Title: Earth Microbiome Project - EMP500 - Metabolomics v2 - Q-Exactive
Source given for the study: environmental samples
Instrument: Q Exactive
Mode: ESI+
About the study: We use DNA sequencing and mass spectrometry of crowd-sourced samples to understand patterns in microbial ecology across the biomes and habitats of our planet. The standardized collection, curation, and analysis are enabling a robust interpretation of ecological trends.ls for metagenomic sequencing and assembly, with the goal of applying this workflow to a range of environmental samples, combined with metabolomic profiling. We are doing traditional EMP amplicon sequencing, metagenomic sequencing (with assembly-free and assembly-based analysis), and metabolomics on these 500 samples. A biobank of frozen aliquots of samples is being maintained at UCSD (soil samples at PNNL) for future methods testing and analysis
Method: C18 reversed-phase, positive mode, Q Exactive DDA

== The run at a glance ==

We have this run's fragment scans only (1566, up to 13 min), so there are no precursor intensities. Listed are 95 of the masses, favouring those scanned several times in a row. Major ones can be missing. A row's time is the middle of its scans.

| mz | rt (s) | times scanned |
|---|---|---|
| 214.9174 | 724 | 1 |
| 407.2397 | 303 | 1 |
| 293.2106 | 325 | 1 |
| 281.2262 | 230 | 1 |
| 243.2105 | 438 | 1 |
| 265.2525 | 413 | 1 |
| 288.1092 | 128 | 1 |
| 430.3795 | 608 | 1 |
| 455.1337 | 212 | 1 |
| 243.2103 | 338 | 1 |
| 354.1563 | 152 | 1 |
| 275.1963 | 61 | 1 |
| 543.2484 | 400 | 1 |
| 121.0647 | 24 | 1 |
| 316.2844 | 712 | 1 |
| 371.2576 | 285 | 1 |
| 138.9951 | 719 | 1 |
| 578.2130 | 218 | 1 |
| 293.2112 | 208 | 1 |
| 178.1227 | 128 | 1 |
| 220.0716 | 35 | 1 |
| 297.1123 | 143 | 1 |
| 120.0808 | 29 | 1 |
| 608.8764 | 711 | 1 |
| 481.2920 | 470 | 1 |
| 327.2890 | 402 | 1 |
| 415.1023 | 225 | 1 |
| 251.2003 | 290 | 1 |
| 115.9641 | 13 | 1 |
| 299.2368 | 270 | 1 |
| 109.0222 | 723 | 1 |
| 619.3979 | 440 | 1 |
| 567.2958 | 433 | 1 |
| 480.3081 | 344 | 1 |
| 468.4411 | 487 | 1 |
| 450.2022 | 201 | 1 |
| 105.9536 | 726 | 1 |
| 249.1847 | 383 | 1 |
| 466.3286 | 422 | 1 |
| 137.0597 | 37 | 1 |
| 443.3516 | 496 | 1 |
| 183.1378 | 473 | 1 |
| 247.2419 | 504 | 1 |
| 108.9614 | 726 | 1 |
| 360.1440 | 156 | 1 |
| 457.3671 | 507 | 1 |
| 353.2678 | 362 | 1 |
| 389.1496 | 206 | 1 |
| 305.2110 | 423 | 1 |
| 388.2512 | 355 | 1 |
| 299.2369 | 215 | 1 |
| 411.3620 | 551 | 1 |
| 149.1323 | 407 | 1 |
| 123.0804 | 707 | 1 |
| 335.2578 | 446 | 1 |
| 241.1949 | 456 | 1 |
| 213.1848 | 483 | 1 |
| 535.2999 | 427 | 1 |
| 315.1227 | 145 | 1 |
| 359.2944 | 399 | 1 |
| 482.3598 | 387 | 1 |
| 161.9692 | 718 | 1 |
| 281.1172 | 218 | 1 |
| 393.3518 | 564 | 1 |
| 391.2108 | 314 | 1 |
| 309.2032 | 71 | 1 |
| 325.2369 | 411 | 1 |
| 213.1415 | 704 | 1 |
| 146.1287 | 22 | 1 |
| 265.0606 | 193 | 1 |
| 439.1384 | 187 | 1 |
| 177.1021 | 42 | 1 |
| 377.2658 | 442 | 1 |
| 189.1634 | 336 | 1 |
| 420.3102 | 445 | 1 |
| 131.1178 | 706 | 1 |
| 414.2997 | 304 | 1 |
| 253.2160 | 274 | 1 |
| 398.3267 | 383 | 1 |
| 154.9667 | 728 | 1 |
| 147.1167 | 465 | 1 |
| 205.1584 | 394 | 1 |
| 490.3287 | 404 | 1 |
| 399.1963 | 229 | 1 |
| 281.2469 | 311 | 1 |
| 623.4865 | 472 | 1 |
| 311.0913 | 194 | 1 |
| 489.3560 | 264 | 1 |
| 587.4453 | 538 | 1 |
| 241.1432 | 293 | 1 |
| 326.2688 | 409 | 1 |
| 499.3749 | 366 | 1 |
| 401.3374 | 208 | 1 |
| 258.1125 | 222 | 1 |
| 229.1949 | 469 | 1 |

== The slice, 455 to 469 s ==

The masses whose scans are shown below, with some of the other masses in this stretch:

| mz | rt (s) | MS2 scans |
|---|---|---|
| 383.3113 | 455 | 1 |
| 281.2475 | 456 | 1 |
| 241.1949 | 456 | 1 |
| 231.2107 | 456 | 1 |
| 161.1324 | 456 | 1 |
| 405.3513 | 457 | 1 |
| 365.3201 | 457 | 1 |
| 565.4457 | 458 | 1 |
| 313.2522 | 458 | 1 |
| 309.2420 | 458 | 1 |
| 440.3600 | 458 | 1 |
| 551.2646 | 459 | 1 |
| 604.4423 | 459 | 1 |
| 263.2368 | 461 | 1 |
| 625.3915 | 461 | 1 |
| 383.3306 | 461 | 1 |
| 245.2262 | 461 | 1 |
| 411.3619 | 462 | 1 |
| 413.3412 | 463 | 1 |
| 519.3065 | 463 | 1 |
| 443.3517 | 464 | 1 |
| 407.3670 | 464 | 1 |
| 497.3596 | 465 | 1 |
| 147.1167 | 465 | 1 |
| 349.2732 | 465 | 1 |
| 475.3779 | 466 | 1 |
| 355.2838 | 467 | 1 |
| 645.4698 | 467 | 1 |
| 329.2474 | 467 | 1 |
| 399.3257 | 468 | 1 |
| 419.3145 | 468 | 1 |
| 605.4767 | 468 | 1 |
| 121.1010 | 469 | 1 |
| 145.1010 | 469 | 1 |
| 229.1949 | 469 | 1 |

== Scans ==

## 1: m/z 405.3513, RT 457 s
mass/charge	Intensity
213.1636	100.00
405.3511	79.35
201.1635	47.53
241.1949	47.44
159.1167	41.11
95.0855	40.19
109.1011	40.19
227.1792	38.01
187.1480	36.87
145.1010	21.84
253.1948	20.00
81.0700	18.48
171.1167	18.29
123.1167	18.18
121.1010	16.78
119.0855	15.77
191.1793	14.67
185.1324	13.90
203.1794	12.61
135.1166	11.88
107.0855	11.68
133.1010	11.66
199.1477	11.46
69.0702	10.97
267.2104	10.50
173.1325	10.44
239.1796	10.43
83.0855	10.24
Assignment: Composition C30H45+; not identified further. Confidence 0.94.
Possible structures for C30H48O2 [M+H-2H2O]+ (probability):
- Ganodermadiol, CC(=CCCC(C)C1CCC2(C)C3=CCC4C(C)(CCC(O)C4(C)C)C3=CCC12C)CO 14%
- other 86%
Peak assignments:
- 405.3511: precursor
- 267.2104: C20H27+
- 253.1948: C19H25+
- 241.1949: C18H25+
- 239.1796: C18H23+
- 227.1792: C17H23+
- 213.1636: C16H21+
- 203.1794: C15H23+
- 201.1635: C15H21+
- 199.1477: C15H19+
- 191.1793: C14H23+
- 187.1480: C14H19+
- 185.1324: C14H17+
- 173.1325: C13H17+
- 171.1167: C13H15+
- 159.1167: C12H15+
- 145.1010: C11H13+
- 119.0855: C9H11+
- 109.1011: C8H13+
- 107.0855: C8H11+
- 95.0855: C7H11+
- 83.0855: C6H11+
- 81.0700: C6H9+
- 69.0702: C5H9+

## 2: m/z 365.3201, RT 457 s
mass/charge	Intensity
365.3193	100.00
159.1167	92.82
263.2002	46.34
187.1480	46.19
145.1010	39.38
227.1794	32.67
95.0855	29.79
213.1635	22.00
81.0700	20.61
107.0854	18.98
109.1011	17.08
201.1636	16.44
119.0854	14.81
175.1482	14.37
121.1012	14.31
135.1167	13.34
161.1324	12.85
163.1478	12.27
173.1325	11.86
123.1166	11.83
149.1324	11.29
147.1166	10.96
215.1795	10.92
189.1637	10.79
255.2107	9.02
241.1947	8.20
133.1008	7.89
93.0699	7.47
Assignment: Ion C27H41+, likely [M+H-2H2O]+ of C27H44O2; structure open. Confidence 0.78. Class: Steroids and steroid derivatives. This scan alone may not settle the call.
Peak assignments:
- 365.3193: precursor
- 255.2107: C19H27+
- 241.1947: C18H25+
- 227.1794: C17H23+
- 215.1795: C16H23+
- 213.1635: C16H21+
- 201.1636: C15H21+
- 189.1637: C14H21+
- 187.1480: C14H19+
- 175.1482: C13H19+
- 173.1325: C13H17+
- 163.1478: C12H19+
- 161.1324: C12H17+
- 159.1167: C12H15+
- 145.1010: C11H13+
- 119.0854: C9H11+
- 109.1011: C8H13+
- 107.0854: C8H11+
- 95.0855: C7H11+
- 93.0699: C7H9+
- 81.0700: C6H9+

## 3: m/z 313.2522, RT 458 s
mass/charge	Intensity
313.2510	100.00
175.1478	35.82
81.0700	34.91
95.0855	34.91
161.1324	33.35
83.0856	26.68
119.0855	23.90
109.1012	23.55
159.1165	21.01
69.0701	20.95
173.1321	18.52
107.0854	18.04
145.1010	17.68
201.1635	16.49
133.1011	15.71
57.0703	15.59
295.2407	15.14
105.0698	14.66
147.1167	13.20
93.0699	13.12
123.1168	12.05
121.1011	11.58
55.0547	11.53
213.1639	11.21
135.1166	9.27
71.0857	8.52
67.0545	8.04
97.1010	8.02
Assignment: Composition C22H33O+; not identified further. Confidence 1.00. Class: Steroids and steroid derivatives.
Peak assignments:
- 313.2510: precursor
- 213.1639: C16H21+
- 201.1635: C15H21+
- 175.1478: C13H19+
- 173.1321: C13H17+
- 161.1324: C12H17+
- 159.1165: C12H15+
- 145.1010: C11H13+
- 119.0855: C9H11+
- 109.1012: C8H13+
- 107.0854: C8H11+
- 105.0698: C8H9+
- 97.1010: C7H13+
- 95.0855: C7H11+
- 93.0699: C7H9+
- 83.0856: C6H11+
- 81.0700: C6H9+
- 71.0857: C5H11+
- 69.0701: C5H9+
- 67.0545: C5H7+
- 57.0703: C4H9+
- 55.0547: C4H7+

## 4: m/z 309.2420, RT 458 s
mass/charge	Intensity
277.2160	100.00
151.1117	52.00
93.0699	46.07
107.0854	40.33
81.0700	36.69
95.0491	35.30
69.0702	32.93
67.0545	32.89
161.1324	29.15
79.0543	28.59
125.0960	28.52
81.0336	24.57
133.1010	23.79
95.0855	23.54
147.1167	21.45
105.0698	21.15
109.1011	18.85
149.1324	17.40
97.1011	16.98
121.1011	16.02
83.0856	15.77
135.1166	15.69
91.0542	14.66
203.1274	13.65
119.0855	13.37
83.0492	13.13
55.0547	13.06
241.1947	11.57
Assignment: Composition C19H33O3+; not identified further. Confidence 1.00.
Peak assignments:
- 277.2160: C18H29O2+ loss of CH4O
- 241.1947: C18H25+
- 161.1324: C12H17+
- 151.1117: C10H15O+
- 125.0960: C8H13O+
- 119.0855: C9H11+
- 109.1011: C8H13+
- 107.0854: C8H11+
- 105.0698: C8H9+
- 97.1011: C7H13+
- 95.0855: C7H11+
- 95.0491: C6H7O+
- 93.0699: C7H9+
- 91.0542: C7H7+
- 83.0856: C6H11+
- 83.0492: C5H7O+
- 81.0700: C6H9+
- 81.0336: C5H5O+
- 79.0543: C6H7+
- 69.0702: C5H9+
- 67.0545: C5H7+
- 55.0547: C4H7+

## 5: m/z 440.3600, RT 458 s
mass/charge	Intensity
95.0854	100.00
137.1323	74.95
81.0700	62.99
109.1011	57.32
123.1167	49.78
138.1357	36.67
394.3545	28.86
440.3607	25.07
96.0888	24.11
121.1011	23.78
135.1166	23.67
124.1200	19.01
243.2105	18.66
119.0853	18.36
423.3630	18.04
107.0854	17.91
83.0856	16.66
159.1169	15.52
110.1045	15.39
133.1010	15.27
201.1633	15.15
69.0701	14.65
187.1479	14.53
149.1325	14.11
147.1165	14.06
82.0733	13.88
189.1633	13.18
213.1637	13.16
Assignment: Composition C30H47O2+; not identified further. What was isolated is the M+1 isotope of that ion. Confidence 0.93.

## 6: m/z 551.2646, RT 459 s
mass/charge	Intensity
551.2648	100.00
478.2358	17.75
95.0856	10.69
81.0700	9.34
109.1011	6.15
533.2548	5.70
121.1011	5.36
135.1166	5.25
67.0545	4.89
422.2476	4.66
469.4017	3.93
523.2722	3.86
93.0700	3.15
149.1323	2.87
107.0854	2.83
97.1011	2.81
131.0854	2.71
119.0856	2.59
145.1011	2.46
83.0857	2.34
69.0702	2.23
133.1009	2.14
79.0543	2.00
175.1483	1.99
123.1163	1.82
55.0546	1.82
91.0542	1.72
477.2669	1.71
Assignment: Precursor loses H2O to 533.2548. Ranked ion formulas (unconfirmed): C32H39O8+, score 0.54; C33H35N4O4+, score 0.23; C20H43N2O15+, score 0.18. Under C32H39O8+: assigned product ions: 533.2548 C32H37O7+, 175.1483 C13H19+, 145.1011 C11H13+, 131.0854 C10H11+, 119.0856 C9H11+, 109.1011 C8H13+, 107.0854 C8H11+, 97.1011 C7H13+, 95.0856 C7H11+, 93.0700 C7H9+, 91.0542 C7H7+, 83.0857 C6H11+, 81.0700 C6H9+, 79.0543 C6H7+, 69.0702 C5H9+, 67.0545 C5H7+, 55.0546 C4H7+.

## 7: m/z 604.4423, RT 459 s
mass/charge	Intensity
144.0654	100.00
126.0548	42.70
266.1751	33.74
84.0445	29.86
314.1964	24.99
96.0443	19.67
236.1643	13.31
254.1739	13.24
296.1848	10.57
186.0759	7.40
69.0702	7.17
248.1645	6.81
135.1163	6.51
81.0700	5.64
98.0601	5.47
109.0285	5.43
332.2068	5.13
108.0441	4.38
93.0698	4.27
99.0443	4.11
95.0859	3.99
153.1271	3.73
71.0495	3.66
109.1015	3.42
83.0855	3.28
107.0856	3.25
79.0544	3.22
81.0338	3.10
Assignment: Tentative composition C32H62NO9+. Confidence 0.71.
Peak assignments:
- 332.2068: C16H30NO6+
- 314.1964: C16H28NO5+
- 296.1848: C16H26NO4+
- 266.1751: C15H24NO3+
- 254.1739: C14H24NO3+
- 248.1645: C15H22NO2+
- 236.1643: C14H22NO2+
- 186.0759: C8H12NO4+
- 144.0654: C6H10NO3+
- 126.0548: C6H8NO2+
- 109.0285: C6H5O2+
- 108.0441: C6H6NO+
- 99.0443: C5H7O2+
- 98.0601: C5H8NO+
- 96.0443: C5H6NO+
- 93.0698: C7H9+
- 84.0445: C4H6NO+
- 81.0700: C6H9+
- 69.0702: C5H9+

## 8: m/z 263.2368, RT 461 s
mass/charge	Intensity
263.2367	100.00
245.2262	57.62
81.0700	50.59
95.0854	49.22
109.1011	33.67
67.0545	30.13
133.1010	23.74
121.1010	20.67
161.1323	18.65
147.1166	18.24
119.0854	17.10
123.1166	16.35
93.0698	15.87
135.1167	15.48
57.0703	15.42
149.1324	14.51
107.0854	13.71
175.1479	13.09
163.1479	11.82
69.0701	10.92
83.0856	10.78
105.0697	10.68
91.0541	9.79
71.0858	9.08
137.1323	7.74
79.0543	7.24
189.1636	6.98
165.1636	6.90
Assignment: Composition C18H31O+; not identified further. Confidence 1.00. Class: Fatty Acyls.
Peak assignments:
- 263.2367: precursor
- 245.2262: C18H29+ loss of H2O
- 189.1636: C14H21+ loss of C4H10O
- 175.1479: C13H19+ loss of C5H12O
- 165.1636: C12H21+ loss of C6H10O
- 163.1479: C12H19+
- 161.1323: C12H17+
- 137.1323: C10H17+
- 119.0854: C9H11+
- 109.1011: C8H13+
- 107.0854: C8H11+
- 105.0697: C8H9+
- 95.0854: C7H11+
- 93.0698: C7H9+
- 91.0541: C7H7+
- 83.0856: C6H11+
- 81.0700: C6H9+
- 79.0543: C6H7+
- 71.0858: C5H11+
- 69.0701: C5H9+
- 67.0545: C5H7+
- 57.0703: C4H9+

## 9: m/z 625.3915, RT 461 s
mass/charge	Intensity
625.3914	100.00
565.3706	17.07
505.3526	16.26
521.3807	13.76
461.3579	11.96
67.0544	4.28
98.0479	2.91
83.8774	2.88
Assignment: Tentative composition C32H58NaO10+. Confidence 0.72.
Peak assignments:
- 625.3914: precursor
- 565.3706: C30H54NaO8+ loss of C2H4O2
- 521.3807: C29H54NaO6+
- 505.3526: C30H49O6+
- 67.0544: C5H7+

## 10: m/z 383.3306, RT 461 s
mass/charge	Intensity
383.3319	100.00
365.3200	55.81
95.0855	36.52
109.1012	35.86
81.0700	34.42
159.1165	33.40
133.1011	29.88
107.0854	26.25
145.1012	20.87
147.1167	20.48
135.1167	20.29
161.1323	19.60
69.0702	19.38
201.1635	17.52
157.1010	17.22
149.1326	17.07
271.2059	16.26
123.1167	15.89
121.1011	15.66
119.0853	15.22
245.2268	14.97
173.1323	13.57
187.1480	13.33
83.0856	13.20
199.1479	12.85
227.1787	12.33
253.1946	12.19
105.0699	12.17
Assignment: Comes out with scan 2, and together they fit one molecule, C27H44O2, as [M+H-2H2O]+ there and [M+H-H2O]+ here. So this ion is probably C27H43O+.
Peak assignments:
- 383.3319: precursor
- 365.3200: C27H41+ loss of H2O
- 271.2059: C19H27O+
- 253.1946: C19H25+
- 245.2268: C18H29+
- 227.1787: C17H23+
- 201.1635: C15H21+
- 199.1479: C15H19+
- 187.1480: C14H19+
- 173.1323: C13H17+
- 161.1323: C12H17+
- 159.1165: C12H15+
- 157.1010: C12H13+
- 145.1012: C11H13+
- 119.0853: C9H11+
- 109.1012: C8H13+
- 107.0854: C8H11+
- 105.0699: C8H9+
- 95.0855: C7H11+
- 83.0856: C6H11+
- 81.0700: C6H9+
- 69.0702: C5H9+

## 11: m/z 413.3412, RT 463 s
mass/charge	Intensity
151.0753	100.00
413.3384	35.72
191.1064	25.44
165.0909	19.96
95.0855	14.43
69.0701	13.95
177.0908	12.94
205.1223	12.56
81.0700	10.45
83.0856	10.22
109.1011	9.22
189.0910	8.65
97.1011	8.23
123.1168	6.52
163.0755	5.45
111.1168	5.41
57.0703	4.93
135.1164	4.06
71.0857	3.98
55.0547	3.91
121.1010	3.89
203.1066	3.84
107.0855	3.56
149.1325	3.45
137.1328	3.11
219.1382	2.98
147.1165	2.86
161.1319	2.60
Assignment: Composition C28H45O2+; not identified further. Confidence 0.99. Class: Prenol lipids.
Peak assignments:
- 413.3384: precursor
- 205.1223: C13H17O2+
- 191.1064: C12H15O2+
- 189.0910: C12H13O2+
- 177.0908: C11H13O2+
- 165.0909: C10H13O2+
- 163.0755: C10H11O2+
- 151.0753: C9H11O2+
- 111.1168: C8H15+
- 109.1011: C8H13+
- 97.1011: C7H13+
- 95.0855: C7H11+
- 83.0856: C6H11+
- 81.0700: C6H9+
- 69.0701: C5H9+
- 57.0703: C4H9+

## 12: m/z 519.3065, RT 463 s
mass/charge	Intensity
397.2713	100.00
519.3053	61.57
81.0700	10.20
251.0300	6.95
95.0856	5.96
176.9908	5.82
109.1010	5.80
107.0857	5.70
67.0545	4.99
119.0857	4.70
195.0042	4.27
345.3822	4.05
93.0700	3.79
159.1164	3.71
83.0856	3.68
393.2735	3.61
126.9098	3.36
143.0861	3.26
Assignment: Low-mass fragments fit 109.1010 C8H13+, 107.0857 C8H11+, 95.0856 C7H11+, 81.0700 C6H9+.

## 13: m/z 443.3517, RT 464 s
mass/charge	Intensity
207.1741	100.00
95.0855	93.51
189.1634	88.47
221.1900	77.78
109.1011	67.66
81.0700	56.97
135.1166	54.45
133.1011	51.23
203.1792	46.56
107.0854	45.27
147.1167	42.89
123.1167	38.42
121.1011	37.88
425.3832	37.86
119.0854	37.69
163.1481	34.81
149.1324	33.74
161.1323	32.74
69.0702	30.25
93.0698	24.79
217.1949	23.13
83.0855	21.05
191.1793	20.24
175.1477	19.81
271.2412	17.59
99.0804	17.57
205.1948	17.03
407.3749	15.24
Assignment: Composition C29H47O3+; not identified further. Confidence 0.99.
Peak assignments:
- 271.2412: C20H31+
- 221.1900: C15H25O+
- 217.1949: C16H25+
- 207.1741: C14H23O+
- 205.1948: C15H25+
- 203.1792: C15H23+
- 191.1793: C14H23+
- 189.1634: C14H21+
- 175.1477: C13H19+
- 163.1481: C12H19+
- 161.1323: C12H17+
- 119.0854: C9H11+
- 109.1011: C8H13+
- 107.0854: C8H11+
- 99.0804: C6H11O+
- 95.0855: C7H11+
- 93.0698: C7H9+
- 83.0855: C6H11+
- 81.0700: C6H9+
- 69.0702: C5H9+

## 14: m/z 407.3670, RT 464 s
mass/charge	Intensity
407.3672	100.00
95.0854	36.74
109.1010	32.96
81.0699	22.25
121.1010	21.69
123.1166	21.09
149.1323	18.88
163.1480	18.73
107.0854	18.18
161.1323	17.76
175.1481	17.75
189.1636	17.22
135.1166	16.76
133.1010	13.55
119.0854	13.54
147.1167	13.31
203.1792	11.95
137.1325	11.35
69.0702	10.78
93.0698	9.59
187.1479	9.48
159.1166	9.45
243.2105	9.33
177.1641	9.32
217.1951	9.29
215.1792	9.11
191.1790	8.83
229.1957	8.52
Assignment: Composition C30H47+; not identified further. Confidence 0.97.
Peak assignments:
- 407.3672: precursor
- 243.2105: C18H27+
- 229.1957: C17H25+
- 217.1951: C16H25+
- 215.1792: C16H23+
- 203.1792: C15H23+
- 191.1790: C14H23+
- 189.1636: C14H21+
- 187.1479: C14H19+
- 177.1641: C13H21+
- 175.1481: C13H19+
- 163.1480: C12H19+
- 161.1323: C12H17+
- 159.1166: C12H15+
- 137.1325: C10H17+
- 119.0854: C9H11+
- 109.1010: C8H13+
- 107.0854: C8H11+
- 95.0854: C7H11+
- 93.0698: C7H9+
- 81.0699: C6H9+
- 69.0702: C5H9+

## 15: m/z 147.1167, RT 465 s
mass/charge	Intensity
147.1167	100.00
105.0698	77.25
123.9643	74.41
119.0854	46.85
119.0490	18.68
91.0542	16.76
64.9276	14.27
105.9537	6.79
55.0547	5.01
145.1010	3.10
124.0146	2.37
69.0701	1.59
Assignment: Tentative composition C11H15+. Confidence 0.89.
Peak assignments:
- 119.0854: C9H11+ loss of C2H4
- 105.0698: C8H9+ loss of C3H6
- 91.0542: C7H7+ loss of C4H8
- 55.0547: C4H7+ loss of C7H8

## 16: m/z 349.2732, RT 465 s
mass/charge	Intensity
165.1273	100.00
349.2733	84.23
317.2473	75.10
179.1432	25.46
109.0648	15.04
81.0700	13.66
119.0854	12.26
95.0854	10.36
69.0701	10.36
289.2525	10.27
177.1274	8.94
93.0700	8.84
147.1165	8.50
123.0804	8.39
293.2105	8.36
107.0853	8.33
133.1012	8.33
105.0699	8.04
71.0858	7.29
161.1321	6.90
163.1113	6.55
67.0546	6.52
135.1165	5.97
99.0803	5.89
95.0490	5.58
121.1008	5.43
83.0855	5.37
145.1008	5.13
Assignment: Composition C22H37O3+; not identified further. Confidence 0.99.
Peak assignments:
- 349.2733: precursor
- 317.2473: C21H33O2+ loss of CH4O
- 293.2105: C18H29O3+ loss of C4H8
- 289.2525: C20H33O+ loss of C2H4O2
- 179.1432: C12H19O+
- 177.1274: C12H17O+
- 165.1273: C11H17O+
- 163.1113: C11H15O+
- 161.1321: C12H17+
- 145.1008: C11H13+
- 123.0804: C8H11O+
- 119.0854: C9H11+
- 109.0648: C7H9O+
- 107.0853: C8H11+
- 105.0699: C8H9+
- 99.0803: C6H11O+
- 95.0854: C7H11+
- 95.0490: C6H7O+
- 93.0700: C7H9+
- 83.0855: C6H11+
- 81.0700: C6H9+
- 71.0858: C5H11+
- 69.0701: C5H9+
- 67.0546: C5H7+

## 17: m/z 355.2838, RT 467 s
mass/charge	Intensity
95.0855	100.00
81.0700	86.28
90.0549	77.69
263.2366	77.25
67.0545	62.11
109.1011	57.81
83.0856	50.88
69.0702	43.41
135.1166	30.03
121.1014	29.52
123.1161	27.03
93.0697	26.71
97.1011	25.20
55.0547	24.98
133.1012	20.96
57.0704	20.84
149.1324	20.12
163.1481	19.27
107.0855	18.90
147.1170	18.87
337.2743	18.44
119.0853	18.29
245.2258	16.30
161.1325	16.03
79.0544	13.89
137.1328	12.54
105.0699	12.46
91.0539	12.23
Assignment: Ion C21H39O4+, likely [M+H]+ of C21H38O4; structure open. Confidence 0.94.
Peak assignments:
- 337.2743: C21H37O3+ loss of H2O
- 263.2366: C18H31O+ loss of C3H8O3
- 245.2258: C18H29+
- 163.1481: C12H19+
- 161.1325: C12H17+
- 137.1328: C10H17+
- 119.0853: C9H11+
- 109.1011: C8H13+
- 107.0855: C8H11+
- 105.0699: C8H9+
- 97.1011: C7H13+
- 95.0855: C7H11+
- 93.0697: C7H9+
- 91.0539: C7H7+
- 83.0856: C6H11+
- 81.0700: C6H9+
- 79.0544: C6H7+
- 69.0702: C5H9+
- 67.0545: C5H7+
- 57.0704: C4H9+
- 55.0547: C4H7+

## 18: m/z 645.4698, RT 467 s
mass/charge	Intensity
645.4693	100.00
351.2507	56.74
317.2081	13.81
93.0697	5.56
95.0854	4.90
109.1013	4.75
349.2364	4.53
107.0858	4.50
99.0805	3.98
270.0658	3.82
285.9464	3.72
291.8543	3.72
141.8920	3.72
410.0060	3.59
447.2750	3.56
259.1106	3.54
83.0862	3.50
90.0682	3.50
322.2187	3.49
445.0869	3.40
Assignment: Low-mass fragments fit 109.1013 C8H13+, 107.0858 C8H11+, 99.0805 C6H11O+, 95.0854 C7H11+, 93.0697 C7H9+.

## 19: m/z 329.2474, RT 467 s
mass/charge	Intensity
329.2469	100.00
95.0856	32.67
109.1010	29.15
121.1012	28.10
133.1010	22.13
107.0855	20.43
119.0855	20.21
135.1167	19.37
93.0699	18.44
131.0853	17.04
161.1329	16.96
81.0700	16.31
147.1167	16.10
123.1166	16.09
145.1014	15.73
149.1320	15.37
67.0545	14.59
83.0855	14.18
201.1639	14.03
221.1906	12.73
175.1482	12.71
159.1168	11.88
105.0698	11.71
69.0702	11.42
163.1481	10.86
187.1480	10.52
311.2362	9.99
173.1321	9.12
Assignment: Composition C22H33O2+; not identified further. Confidence 1.00. Class: Fatty Acyls.
Peak assignments:
- 329.2469: precursor
- 311.2362: C22H31O+ loss of H2O
- 221.1906: C15H25O+
- 201.1639: C15H21+
- 187.1480: C14H19+
- 175.1482: C13H19+
- 173.1321: C13H17+
- 163.1481: C12H19+
- 161.1329: C12H17+
- 159.1168: C12H15+
- 145.1014: C11H13+
- 131.0853: C10H11+
- 119.0855: C9H11+
- 109.1010: C8H13+
- 107.0855: C8H11+
- 105.0698: C8H9+
- 95.0856: C7H11+
- 93.0699: C7H9+
- 83.0855: C6H11+
- 81.0700: C6H9+
- 69.0702: C5H9+
- 67.0545: C5H7+

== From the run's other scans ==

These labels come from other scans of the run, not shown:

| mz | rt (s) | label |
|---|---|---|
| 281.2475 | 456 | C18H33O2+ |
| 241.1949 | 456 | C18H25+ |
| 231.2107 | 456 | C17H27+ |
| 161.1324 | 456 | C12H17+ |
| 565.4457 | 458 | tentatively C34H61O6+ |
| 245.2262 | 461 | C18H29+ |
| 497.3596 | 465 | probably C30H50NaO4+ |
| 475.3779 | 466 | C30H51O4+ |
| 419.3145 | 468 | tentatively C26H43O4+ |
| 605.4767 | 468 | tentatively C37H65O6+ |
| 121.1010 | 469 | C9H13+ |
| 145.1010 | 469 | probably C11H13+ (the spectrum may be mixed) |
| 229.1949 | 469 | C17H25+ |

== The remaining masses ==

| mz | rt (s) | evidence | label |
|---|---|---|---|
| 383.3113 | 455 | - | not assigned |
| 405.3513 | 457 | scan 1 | C30H45+ |
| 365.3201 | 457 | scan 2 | probably C27H44O2 [M+H-2H2O]+ |
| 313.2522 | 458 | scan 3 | C22H33O+ |
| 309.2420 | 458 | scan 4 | C19H33O3+ |
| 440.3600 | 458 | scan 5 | perhaps an isotope peak of C30H47O2+ |
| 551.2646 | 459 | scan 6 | not assigned |
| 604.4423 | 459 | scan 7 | tentatively C32H62NO9+ |
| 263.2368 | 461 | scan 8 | C18H31O+ |
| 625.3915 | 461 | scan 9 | tentatively C32H58NaO10+ |
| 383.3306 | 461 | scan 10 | C27H43O+ |
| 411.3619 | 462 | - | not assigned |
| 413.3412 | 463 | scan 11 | C28H45O2+ |
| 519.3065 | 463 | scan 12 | not assigned |
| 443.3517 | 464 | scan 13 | C29H47O3+ |
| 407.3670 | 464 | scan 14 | C30H47+ |
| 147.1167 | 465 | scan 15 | tentatively C11H15+ |
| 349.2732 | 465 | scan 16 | C22H37O3+ |
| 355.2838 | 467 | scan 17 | probably C21H38O4 [M+H]+ |
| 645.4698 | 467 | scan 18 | not assigned |
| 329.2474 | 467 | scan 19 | C22H33O2+ |
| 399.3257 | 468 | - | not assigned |